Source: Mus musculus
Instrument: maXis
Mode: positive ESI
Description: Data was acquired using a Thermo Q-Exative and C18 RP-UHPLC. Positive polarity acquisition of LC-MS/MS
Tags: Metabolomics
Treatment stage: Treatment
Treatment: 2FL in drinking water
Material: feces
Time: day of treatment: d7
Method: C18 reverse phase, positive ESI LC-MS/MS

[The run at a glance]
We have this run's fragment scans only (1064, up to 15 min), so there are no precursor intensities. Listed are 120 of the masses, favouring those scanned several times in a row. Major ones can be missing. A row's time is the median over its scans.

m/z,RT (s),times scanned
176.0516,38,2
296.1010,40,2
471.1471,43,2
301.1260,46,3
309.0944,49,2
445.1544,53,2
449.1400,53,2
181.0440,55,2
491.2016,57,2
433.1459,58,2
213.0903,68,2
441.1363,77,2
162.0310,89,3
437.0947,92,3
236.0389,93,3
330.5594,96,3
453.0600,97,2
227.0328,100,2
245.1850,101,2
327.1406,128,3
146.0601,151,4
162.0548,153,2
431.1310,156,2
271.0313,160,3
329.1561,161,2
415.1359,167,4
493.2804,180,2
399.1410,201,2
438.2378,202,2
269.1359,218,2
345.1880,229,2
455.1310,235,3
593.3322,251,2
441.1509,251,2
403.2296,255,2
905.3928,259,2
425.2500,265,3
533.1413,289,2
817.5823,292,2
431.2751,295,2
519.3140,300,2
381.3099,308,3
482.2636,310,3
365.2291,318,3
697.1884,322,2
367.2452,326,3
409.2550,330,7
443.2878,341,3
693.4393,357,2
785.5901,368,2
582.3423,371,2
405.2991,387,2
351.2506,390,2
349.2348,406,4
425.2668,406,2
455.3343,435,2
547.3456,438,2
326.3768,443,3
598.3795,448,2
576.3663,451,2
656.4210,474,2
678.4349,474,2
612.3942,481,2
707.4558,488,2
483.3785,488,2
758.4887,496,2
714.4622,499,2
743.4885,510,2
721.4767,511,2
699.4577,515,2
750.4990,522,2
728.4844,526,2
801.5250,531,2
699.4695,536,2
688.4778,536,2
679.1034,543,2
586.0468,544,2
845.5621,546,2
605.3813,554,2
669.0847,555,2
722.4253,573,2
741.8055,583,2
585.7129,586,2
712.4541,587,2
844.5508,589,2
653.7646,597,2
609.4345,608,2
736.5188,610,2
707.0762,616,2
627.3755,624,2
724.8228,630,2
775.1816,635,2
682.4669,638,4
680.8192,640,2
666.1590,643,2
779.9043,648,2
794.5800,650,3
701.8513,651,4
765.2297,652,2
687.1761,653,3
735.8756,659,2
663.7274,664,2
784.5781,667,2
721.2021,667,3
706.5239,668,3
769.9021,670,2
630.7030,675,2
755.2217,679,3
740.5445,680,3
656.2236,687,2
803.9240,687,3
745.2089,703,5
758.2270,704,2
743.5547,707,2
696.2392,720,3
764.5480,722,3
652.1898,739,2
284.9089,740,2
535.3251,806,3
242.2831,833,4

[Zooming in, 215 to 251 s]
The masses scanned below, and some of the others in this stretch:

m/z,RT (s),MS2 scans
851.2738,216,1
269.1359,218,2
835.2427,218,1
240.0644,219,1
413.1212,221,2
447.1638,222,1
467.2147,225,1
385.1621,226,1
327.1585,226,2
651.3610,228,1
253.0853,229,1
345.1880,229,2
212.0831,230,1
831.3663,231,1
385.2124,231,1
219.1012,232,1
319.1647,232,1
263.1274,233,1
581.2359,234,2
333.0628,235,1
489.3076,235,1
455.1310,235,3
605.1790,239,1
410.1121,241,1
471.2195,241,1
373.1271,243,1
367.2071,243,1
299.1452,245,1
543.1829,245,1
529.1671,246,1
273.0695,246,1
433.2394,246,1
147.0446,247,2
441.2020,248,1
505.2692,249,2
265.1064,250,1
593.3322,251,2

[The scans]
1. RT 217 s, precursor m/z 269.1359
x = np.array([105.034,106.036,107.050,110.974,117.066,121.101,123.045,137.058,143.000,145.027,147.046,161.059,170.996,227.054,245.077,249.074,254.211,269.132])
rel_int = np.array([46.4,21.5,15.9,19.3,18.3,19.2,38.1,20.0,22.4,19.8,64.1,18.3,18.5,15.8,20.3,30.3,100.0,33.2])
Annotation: Small ions: 117.066 C4H9N2O2+. No formula scored well. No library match.

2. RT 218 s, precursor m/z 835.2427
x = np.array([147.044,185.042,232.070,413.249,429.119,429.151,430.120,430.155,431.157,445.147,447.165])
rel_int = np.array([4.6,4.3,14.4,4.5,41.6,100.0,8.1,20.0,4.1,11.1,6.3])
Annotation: Tentative composition C40H44NaO18+.
Peak formulas, by exact mass:
- m/z 147.044 C9H7O2+
- m/z 185.042 C6H10NaO5+
- m/z 232.070 C11H13NaO4+•
- m/z 413.249 C29H33O2+
- m/z 429.119 C22H21O9+
- m/z 429.151 C21H26NaO8+
- m/z 447.165 C23H27O9+

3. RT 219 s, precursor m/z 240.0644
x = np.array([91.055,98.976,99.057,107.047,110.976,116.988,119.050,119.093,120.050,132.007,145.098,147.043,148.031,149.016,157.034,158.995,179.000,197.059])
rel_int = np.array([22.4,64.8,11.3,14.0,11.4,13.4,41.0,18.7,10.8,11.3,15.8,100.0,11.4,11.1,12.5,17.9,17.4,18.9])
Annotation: Mass differences fit HNCO to 197.059. No formula scored well. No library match.

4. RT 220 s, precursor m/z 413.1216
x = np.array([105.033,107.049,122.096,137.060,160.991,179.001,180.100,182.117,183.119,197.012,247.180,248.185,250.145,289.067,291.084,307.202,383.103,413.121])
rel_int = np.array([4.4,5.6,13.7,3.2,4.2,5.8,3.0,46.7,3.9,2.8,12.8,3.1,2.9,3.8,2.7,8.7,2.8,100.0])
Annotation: Small ions: 122.096 C8H12N+, 107.049 C7H7O+. No formula scored well. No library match.

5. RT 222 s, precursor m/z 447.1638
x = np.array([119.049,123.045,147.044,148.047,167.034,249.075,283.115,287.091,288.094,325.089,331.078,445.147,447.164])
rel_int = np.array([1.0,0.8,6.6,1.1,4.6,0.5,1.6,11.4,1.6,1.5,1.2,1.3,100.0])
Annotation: Tentative composition C23H27O9+.
Peak formulas, by exact mass:
- m/z 119.049 C8H7O+
- m/z 123.045 C7H7O2+
- m/z 147.044 C9H7O2+
- m/z 167.034 C8H7O4+
- m/z 249.075 C13H13O5+
- m/z 287.091 C16H15O5+
- m/z 447.164 C23H27O9+ precursor

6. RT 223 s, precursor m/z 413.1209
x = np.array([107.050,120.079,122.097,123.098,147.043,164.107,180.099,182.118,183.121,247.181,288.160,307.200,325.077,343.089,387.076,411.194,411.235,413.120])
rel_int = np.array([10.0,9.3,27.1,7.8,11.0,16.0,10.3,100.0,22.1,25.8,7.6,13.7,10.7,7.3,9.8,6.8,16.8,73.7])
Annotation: Small ions: 164.107 C10H14NO+, 122.097 C8H12N+, 107.050 C7H7O+. No formula scored well. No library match.

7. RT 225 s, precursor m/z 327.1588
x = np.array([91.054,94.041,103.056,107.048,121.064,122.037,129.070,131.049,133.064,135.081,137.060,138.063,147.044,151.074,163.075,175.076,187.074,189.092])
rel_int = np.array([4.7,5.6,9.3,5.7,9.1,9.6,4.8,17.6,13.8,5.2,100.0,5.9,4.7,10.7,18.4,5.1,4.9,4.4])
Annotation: The ion is C20H23O4+.
Peak formulas, by exact mass:
- m/z 91.054 C7H7+
- m/z 121.064 C8H9O+
- m/z 129.070 C10H9+
- m/z 131.049 C9H7O+
- m/z 133.064 C9H9O+
- m/z 135.081 C9H11O+
- m/z 137.060 C8H9O2+
- m/z 147.044 C9H7O2+
- m/z 163.075 C10H11O2+
- m/z 175.076 C11H11O2+

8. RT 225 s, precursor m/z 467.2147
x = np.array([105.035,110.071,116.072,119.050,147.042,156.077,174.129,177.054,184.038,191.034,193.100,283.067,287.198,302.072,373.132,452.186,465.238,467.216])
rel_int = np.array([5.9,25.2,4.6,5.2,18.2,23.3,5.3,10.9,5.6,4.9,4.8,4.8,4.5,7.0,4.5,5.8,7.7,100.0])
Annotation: Likely formula C24H32N2O6 ([M+Na]+, ion C24H32N2NaO6+). This ion alone may not settle the call.
Peak formulas, by exact mass:
- m/z 119.050 C8H7O+
- m/z 147.042 C7H8NaO2+
- m/z 177.054 C10H9O3+
- m/z 184.038 C11H6NO2+
- m/z 191.034 C10H7O4+
- m/z 287.198 C17H28NaO2+
- m/z 467.216 C24H32N2NaO6+ precursor

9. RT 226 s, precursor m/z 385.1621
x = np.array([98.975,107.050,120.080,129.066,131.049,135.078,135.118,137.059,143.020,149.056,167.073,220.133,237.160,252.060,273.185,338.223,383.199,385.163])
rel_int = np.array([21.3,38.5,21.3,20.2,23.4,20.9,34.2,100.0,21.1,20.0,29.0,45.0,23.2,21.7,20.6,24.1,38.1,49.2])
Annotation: Small ions: 129.066 C5H9N2O2+, 120.080 C8H10N+. Possible markers: 120.080 (phenylalanine immonium). No formula scored well. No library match.

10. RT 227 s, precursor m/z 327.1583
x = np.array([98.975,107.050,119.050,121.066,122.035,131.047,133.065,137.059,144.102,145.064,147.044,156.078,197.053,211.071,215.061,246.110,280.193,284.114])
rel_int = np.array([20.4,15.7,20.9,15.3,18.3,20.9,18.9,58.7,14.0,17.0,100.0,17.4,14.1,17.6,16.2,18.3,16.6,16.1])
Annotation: Likely formula C20H22O4 ([M+H]+, ion C20H23O4+).

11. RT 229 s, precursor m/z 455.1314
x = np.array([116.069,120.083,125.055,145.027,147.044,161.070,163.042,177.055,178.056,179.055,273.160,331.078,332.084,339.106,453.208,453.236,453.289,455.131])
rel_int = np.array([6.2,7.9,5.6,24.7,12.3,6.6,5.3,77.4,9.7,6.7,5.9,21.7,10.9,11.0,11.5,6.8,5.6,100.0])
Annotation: No formula scored well. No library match.

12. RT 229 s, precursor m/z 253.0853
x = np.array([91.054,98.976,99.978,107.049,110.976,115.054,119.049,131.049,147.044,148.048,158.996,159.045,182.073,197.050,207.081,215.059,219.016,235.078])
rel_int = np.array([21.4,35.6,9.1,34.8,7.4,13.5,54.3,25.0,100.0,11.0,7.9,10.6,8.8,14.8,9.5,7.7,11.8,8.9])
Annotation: Likely formula C16H12O3 ([M+H]+, ion C16H13O3+).
Peak formulas, by exact mass:
- m/z 91.054 C7H7+
- m/z 107.049 C7H7O+
- m/z 115.054 C9H7+
- m/z 119.049 C8H7O+
- m/z 131.049 C9H7O+
- m/z 147.044 C9H7O2+
- m/z 207.081 C15H11O+ (loss of CH2O2)

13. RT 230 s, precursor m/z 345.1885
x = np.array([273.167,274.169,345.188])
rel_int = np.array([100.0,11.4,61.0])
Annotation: Likely formula C15H30O7 ([M+Na]+, ion C15H30NaO7+).
Peak formulas, by exact mass:
- m/z 273.167 C12H26NaO5+ (loss of C3H4O2)
- m/z 345.188 C15H30NaO7+ precursor
Structure candidates for C15H30O7 [M+Na]+, most likely first:
- CC(O)COC(C)COC(C)COC(C)COCCC(=O)O, p=22%
- CC(O)COC(C)COC(C)COC(C)COC(C)C(=O)O (in silico), p=12%
- CCCCOCCOCCOCCOCCOCCC(=O)O, p=7%
- none of these, p=59%

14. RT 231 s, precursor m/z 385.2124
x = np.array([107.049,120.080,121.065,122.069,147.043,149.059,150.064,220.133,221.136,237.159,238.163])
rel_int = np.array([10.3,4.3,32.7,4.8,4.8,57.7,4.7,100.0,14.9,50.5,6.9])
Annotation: The ion is C22H29N2O4+.
Peak formulas, by exact mass:
- m/z 107.049 C7H7O+
- m/z 120.080 C8H10N+
- m/z 121.065 C8H9O+
- m/z 149.059 C9H9O2+
- m/z 220.133 C13H18NO2+
- m/z 237.159 C13H21N2O2+

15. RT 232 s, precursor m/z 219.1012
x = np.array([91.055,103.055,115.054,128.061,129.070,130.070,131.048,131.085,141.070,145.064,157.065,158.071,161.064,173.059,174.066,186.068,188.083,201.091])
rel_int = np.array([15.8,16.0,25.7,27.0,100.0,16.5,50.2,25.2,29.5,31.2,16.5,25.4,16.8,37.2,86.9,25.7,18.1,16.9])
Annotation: The ion is C13H15O3+.
Peak formulas, by exact mass:
- m/z 91.055 C7H7+
- m/z 115.054 C9H7+
- m/z 128.061 C10H8+•
- m/z 129.070 C10H9+ (loss of C3H6O3)
- m/z 131.048 C9H7O+ (loss of C4H8O2)
- m/z 131.085 C10H11+ (loss of C3H4O3)
- m/z 141.070 C11H9+ (loss of C2H6O3)
- m/z 145.064 C10H9O+ (loss of C3H6O2)
- m/z 157.065 C11H9O+ (loss of C2H6O2)
- m/z 173.059 C11H9O2+ (loss of C2H6O)
- m/z 186.068 C12H10O2+•
- m/z 188.083 C12H12O2+•
- m/z 201.091 C13H13O2+ (loss of H2O)

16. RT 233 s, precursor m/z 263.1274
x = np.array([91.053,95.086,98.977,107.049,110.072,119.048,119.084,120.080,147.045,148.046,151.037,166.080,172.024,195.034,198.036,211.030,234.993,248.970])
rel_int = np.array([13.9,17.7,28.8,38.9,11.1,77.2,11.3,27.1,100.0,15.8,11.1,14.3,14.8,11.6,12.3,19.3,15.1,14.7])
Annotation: Formula candidates: C15H19O4+, score 0.52. If right, neutral C15H18O4, [M+H]+. Under C15H19O4+: fragment formulas: 147.045 C9H7O2+, 119.048 C8H7O+, 107.049 C7H7O+, 95.086 C7H11+. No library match.

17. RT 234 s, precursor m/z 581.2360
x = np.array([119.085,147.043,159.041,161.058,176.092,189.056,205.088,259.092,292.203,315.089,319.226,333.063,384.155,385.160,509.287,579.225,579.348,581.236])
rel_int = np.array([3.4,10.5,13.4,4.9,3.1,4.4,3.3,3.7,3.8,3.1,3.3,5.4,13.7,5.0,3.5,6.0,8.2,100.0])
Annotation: Small ions: 119.085 C9H11+. No formula scored well. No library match.

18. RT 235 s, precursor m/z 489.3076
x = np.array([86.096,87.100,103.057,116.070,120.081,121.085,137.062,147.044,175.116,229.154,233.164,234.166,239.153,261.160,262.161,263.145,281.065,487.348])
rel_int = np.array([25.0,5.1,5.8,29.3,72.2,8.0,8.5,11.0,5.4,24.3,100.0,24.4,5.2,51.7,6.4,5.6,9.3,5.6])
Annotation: Likely formula C26H40N4O5 ([M+H]+, ion C26H41N4O5+). Likely class: Polypeptides.
Peak formulas, by exact mass:
- m/z 86.096 C5H12N+
- m/z 116.070 C5H10NO2+
- m/z 120.081 C8H10N+
- m/z 147.044 C9H7O2+
- m/z 229.154 C11H21N2O3+
- m/z 233.164 C14H21N2O+
- m/z 261.160 C15H21N2O2+

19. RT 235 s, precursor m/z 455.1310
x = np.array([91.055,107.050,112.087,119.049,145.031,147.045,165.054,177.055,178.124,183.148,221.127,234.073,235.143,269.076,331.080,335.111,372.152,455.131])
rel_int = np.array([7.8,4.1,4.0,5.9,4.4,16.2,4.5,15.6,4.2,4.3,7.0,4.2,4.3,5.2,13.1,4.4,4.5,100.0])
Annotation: Tentative composition C22H24NaO9+. This scan alone may not settle the call.

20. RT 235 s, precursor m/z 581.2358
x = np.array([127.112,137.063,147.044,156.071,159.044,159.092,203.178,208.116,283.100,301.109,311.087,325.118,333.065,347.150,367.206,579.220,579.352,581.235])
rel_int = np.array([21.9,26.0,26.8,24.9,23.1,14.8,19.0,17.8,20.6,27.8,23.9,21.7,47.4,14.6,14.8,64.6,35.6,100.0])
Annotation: Small ions: 159.092 C10H11N2+, 127.112 C8H15O+. Possible markers: 159.092 (tryptophan immonium). No formula scored well. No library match.

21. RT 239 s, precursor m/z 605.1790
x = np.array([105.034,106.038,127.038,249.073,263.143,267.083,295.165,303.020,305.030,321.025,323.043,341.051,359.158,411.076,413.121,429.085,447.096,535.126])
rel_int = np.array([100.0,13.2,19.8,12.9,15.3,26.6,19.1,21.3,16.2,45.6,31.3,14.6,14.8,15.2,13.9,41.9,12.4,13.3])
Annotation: No formula scored well. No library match.

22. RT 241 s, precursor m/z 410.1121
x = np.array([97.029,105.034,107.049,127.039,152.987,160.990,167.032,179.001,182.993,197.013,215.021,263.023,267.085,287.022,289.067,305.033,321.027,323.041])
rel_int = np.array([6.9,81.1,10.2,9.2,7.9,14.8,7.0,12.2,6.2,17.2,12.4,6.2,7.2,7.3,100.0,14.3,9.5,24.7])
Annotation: Small ions: 127.039 C6H7O3+, 97.029 C5H5O2+. No formula scored well. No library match.

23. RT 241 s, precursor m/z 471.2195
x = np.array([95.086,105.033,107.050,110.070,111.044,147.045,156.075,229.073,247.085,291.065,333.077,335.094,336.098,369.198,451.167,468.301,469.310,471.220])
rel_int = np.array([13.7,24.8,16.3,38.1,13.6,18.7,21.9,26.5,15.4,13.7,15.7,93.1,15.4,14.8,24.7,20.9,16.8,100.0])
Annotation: Tentative composition C21H36NaO10+.

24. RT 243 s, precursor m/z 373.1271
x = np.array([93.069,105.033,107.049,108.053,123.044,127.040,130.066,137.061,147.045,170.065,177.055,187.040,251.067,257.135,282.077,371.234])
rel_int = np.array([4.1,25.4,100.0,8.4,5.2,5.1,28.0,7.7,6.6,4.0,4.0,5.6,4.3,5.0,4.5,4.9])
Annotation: The ion is C20H21O7+.
Peak formulas, by exact mass:
- m/z 105.033 C7H5O+
- m/z 107.049 C7H7O+
- m/z 123.044 C7H7O2+
- m/z 127.040 C6H7O3+
- m/z 137.061 C8H9O2+
- m/z 177.055 C10H9O3+
- m/z 187.040 C11H7O3+
Structure candidates for C20H22O8 [M+H-H2O]+, most likely first:
- populin, O=C(OCC1OC(Oc2ccccc2CO)C(O)C(O)C1O)c1ccccc1, p=26%
- none of these, p=74%

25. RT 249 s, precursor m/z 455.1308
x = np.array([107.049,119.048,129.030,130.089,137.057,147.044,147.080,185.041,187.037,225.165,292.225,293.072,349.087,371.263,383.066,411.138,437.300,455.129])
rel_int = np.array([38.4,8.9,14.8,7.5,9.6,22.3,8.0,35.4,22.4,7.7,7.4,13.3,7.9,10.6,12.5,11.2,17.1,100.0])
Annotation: The ion is C22H24NaO9+.

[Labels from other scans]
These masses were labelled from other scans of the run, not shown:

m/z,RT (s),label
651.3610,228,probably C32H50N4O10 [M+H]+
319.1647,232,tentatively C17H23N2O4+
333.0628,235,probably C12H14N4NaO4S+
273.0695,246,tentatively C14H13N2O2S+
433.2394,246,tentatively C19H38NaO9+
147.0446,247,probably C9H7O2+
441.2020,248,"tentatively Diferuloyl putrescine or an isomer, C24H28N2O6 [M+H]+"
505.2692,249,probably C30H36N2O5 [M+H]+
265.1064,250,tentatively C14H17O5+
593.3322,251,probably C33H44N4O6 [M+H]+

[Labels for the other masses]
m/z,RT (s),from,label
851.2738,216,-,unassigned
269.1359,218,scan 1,unassigned
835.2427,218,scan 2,tentatively C40H44NaO18+
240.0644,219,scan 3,unassigned
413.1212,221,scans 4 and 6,unassigned
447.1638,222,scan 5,tentatively C23H27O9+
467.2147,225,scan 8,probably C24H32N2O6 [M+Na]+
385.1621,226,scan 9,unassigned
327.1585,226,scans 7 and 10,probably C20H22O4 [M+H]+
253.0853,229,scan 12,probably C16H12O3 [M+H]+
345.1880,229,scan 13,probably C15H30O7 [M+Na]+
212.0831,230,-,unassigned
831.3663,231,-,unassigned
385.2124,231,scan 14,C22H29N2O4+
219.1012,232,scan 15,C13H15O3+
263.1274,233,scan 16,unassigned
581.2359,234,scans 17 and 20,unassigned
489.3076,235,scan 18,probably C26H40N4O5 [M+H]+
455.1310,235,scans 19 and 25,tentatively C22H24NaO9+
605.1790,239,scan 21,unassigned
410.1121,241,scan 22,unassigned
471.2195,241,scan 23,tentatively C21H36NaO10+
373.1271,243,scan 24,C20H21O7+
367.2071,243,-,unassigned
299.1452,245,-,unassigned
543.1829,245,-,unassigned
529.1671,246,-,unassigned